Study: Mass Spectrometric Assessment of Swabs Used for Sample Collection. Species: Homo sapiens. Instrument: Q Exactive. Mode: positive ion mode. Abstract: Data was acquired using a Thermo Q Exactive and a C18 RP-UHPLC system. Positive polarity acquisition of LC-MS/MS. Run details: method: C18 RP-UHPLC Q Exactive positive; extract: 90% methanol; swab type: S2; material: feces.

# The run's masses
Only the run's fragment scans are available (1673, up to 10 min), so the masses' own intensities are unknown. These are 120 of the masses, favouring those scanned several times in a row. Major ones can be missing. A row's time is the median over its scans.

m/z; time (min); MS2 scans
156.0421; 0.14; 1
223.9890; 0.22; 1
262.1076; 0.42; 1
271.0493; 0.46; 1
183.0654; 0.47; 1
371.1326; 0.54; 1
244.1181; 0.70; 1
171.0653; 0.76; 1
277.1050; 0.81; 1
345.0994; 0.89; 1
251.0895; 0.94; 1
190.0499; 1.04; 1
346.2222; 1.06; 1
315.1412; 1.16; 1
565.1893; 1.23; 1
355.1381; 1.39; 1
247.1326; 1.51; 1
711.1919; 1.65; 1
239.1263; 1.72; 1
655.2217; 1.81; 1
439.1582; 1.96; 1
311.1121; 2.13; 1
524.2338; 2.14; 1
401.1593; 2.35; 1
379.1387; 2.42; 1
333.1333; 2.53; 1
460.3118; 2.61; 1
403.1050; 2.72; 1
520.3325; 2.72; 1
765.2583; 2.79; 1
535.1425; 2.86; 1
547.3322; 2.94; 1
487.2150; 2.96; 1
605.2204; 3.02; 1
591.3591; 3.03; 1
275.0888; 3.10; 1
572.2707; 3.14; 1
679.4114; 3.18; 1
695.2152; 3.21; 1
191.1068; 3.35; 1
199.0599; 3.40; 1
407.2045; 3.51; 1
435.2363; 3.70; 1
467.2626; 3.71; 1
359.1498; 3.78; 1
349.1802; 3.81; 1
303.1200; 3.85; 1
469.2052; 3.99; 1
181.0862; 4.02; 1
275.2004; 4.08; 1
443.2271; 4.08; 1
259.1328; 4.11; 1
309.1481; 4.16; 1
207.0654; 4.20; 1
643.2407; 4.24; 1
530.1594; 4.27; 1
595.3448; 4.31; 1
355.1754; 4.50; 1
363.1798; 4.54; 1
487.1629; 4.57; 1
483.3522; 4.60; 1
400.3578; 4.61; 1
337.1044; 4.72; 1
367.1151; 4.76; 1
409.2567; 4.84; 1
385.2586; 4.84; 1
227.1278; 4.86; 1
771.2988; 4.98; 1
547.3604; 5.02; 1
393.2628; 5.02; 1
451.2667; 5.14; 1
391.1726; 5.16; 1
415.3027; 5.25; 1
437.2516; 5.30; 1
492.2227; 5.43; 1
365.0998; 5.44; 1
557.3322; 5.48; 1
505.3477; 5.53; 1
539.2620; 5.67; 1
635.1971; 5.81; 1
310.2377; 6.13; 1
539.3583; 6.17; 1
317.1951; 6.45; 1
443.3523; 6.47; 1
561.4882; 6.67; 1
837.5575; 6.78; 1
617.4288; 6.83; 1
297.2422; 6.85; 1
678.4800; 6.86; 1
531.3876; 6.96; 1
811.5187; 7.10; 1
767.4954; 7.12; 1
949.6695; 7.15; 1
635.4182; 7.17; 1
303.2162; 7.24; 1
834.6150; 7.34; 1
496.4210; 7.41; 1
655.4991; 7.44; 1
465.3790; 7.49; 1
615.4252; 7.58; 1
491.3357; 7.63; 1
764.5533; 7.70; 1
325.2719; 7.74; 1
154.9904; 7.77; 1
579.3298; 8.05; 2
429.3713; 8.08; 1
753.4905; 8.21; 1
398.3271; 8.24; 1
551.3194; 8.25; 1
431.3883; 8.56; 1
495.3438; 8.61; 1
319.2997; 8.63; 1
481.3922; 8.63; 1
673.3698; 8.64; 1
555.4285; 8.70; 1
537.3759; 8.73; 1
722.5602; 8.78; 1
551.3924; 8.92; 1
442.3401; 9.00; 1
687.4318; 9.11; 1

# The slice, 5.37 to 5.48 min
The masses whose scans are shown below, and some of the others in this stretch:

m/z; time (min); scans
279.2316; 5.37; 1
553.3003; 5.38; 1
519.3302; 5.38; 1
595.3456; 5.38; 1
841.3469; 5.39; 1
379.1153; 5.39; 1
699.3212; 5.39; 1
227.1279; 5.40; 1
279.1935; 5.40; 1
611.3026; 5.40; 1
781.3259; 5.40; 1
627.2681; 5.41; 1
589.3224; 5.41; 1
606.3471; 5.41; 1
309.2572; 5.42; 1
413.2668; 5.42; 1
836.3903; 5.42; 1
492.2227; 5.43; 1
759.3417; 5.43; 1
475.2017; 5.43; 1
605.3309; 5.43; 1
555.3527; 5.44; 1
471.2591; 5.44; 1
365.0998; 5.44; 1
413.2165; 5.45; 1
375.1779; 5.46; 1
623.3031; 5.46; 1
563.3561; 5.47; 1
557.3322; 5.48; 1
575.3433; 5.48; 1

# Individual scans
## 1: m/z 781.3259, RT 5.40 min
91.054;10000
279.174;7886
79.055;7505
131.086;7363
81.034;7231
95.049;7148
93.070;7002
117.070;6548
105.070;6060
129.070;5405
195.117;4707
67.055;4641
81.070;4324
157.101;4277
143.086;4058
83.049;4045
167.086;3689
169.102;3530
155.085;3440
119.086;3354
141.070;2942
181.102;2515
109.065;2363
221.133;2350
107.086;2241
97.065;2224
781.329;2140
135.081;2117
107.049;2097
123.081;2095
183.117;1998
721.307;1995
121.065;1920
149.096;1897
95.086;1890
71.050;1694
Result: Losses from the precursor: C2H4O2 to 721.307. C36H54NaO17+; most likely C36H54O17 as [M+Na]+. No structure assigned. This ion alone may not settle the call.

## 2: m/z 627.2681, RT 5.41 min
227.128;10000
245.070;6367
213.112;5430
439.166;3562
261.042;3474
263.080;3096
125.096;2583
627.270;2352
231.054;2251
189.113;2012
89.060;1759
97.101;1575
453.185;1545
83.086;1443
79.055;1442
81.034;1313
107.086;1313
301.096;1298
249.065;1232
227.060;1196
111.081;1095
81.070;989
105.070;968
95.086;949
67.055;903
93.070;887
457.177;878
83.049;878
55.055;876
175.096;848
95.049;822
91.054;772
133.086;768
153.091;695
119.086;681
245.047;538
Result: Low-mass fragments fit 125.096 C8H13O+, 97.101 C7H13+, 89.060 C4H9O2+, 83.086 C6H11+, 79.055 C6H7+. Formula: undetermined. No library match.

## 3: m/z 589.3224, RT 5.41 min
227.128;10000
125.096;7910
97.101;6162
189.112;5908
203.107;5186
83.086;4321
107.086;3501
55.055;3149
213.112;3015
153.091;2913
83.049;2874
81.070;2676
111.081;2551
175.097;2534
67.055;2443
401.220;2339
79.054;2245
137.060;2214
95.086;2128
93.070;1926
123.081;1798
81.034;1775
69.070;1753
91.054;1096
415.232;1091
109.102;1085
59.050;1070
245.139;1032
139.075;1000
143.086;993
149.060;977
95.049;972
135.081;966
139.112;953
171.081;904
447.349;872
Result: Tentative composition C29H49O12+. This ion alone may not settle the call.

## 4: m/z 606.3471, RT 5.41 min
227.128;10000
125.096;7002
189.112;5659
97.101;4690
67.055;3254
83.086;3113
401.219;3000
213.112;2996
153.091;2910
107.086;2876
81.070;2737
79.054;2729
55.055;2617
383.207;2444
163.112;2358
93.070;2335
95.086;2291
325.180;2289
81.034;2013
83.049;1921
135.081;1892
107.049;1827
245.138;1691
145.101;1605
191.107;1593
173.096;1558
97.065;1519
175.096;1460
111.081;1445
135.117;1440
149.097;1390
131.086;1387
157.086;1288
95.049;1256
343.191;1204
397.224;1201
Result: Tentative composition C29H52NO12+.

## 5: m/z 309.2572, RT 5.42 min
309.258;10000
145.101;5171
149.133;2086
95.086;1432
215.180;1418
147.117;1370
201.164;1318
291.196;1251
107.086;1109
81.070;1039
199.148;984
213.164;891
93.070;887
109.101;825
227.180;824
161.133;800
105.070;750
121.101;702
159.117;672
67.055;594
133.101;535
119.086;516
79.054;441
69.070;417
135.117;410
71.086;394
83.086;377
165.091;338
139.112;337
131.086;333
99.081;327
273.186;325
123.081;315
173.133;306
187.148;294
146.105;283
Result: Ion formula C23H33+; adduct and structure open. May be an in-source fragment.

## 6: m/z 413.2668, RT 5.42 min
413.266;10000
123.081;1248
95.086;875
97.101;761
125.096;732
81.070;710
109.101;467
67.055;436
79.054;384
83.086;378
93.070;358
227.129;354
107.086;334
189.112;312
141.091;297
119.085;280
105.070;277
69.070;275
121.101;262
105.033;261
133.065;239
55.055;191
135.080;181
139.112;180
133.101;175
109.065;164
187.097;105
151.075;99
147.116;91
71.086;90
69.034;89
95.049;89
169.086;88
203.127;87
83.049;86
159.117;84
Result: [M+Na]+ of C24H38O4; probably 12-Ketolithocholic acid, CC(CCC(=O)O)C1CCC2C3CCC4CC(O)CCC4(C)C3CC(=O)C12C or a near isomer. This ion alone may not settle the call.

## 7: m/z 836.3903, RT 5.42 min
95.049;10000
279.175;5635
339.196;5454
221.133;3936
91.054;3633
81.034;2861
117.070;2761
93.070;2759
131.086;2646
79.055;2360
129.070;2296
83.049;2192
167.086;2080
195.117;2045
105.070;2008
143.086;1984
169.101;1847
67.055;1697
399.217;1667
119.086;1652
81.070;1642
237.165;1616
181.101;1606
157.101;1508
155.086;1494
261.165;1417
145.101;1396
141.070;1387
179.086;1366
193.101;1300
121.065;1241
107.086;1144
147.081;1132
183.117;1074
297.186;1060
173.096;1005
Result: Low-mass fragments fit 117.070 C9H9+, 95.049 C6H7O+, 93.070 C7H9+, 91.054 C7H7+, 81.034 C5H5O+. Formula: undetermined. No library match.

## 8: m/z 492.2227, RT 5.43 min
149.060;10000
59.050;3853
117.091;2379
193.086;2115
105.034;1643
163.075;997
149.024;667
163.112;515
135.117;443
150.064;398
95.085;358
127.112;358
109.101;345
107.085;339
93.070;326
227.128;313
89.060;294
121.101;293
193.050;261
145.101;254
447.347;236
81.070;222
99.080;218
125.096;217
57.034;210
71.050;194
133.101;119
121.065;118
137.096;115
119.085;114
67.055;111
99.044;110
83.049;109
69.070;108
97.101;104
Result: C25H34NO9+; most likely C25H30O9 as [M+NH4]+. No structure assigned. Likely class: Benzene and substituted derivatives.

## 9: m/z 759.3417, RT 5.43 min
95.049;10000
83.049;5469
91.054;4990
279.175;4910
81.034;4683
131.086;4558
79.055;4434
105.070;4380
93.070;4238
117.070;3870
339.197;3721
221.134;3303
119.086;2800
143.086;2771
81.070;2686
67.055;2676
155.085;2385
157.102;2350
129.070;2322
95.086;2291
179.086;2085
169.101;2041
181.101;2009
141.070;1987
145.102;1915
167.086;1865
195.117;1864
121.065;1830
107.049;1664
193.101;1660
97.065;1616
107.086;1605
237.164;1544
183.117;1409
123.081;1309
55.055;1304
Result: Comes out with scan 1, and together they fit one molecule, C36H54O17, as [M+Na]+ there and [M+H]+ here. Without that clue: Low-mass fragments fit 131.086 C10H11+, 95.049 C6H7O+, 91.054 C7H7+, 83.049 C5H7O+, 81.034 C5H5O+. Candidate ion formulas, none certain: C36H55O17+ 0.44. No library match.

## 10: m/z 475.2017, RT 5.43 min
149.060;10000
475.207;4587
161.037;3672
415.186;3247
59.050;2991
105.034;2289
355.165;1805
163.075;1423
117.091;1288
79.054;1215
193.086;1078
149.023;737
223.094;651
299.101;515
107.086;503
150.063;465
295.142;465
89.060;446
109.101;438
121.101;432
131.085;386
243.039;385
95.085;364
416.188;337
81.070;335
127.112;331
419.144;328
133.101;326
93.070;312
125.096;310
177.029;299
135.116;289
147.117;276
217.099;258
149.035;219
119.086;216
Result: Low-mass fragments fit 117.091 C6H13O2+, 107.086 C8H11+, 79.054 C6H7+, 59.050 C3H7O+. Formula: undetermined. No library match.

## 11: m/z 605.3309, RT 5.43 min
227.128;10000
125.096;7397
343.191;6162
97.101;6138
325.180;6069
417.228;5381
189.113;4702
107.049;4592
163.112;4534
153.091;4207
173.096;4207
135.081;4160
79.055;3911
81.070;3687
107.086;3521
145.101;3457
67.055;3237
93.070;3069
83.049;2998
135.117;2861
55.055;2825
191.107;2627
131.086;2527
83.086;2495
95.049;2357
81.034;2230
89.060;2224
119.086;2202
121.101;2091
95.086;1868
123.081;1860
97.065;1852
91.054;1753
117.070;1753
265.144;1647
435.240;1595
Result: Candidate ion formulas, none certain: C33H49O10+ 0.59. If right, neutral C33H48O10, [M+H]+. If C33H49O10+: peaks explained: 227.128 C12H19O4+, 125.096 C8H13O+. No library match.

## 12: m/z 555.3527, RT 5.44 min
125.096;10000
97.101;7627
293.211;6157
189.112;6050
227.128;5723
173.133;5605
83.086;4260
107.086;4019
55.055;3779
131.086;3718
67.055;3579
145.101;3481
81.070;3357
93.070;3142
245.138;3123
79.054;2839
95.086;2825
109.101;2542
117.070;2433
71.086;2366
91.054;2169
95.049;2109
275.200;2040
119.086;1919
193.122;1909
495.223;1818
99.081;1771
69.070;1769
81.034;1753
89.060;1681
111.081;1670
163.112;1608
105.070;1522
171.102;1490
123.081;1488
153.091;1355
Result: Tentative composition C30H51O9+.

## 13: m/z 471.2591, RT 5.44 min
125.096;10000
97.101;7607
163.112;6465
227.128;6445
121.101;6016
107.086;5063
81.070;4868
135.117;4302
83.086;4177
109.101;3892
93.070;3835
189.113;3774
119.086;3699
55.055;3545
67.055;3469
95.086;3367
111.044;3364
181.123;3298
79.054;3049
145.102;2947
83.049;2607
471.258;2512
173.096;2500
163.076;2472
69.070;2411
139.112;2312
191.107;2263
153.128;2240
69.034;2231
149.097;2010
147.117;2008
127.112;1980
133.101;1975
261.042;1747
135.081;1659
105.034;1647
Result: Peaks explained: 125.096 C8H13O+, 97.101 C7H13+. Tentative composition C24H39O9+.

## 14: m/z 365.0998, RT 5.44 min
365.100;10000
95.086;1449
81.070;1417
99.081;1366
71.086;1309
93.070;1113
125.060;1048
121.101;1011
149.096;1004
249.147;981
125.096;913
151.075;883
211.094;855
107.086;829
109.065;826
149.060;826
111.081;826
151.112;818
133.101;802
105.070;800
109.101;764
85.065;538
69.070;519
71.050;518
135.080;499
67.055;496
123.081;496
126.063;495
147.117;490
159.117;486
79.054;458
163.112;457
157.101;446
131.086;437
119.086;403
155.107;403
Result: Tentative composition C19H18NaO6+. A better scan would help confirm this.

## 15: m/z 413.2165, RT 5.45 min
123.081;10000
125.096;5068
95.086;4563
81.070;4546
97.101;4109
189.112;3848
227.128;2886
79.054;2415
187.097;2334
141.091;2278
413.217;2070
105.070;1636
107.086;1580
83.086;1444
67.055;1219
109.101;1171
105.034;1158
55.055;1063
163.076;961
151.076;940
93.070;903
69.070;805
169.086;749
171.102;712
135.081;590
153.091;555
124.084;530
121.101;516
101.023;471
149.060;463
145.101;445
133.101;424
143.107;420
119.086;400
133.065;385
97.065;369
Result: Low-mass fragments fit 125.096 C8H13O+, 123.081 C8H11O+, 97.101 C7H13+, 95.086 C7H11+, 81.070 C6H9+. Candidate ion formulas, none certain: C21H33O8+ 0.83. If right, neutral C21H32O8, [M+H]+. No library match.

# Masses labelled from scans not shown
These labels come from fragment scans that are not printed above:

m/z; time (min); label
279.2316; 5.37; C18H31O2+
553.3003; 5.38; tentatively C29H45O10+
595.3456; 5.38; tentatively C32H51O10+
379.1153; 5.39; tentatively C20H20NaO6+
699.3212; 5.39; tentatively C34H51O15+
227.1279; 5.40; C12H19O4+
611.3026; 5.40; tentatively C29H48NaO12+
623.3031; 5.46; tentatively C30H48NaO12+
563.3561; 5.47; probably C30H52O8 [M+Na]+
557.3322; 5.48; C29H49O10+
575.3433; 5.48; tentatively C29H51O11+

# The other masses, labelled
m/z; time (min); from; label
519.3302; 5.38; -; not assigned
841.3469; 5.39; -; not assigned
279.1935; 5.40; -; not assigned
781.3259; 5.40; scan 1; probably C36H54O17 [M+Na]+
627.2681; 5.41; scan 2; not assigned
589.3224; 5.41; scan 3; tentatively C29H49O12+
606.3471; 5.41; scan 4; tentatively C29H52NO12+
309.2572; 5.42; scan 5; probably C23H33+
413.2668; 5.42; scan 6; likely 12-Ketolithocholic acid or an isomer, C24H38O4 [M+Na]+
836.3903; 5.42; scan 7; not assigned
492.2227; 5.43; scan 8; probably C25H30O9 [M+NH4]+
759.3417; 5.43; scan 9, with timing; probably [M+H]+ of the molecule that gives 781.3259 (C36H54O17)
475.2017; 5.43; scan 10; not assigned
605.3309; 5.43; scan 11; not assigned
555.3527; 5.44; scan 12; tentatively C30H51O9+
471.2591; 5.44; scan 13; tentatively C24H39O9+
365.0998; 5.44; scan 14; tentatively C19H18NaO6+
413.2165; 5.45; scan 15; not assigned
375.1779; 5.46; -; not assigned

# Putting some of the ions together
- At 5.40 min, 2 masses probably come from one molecule, C36H54O17: 781.3259 [M+Na]+ and 759.3417 [M+H]+.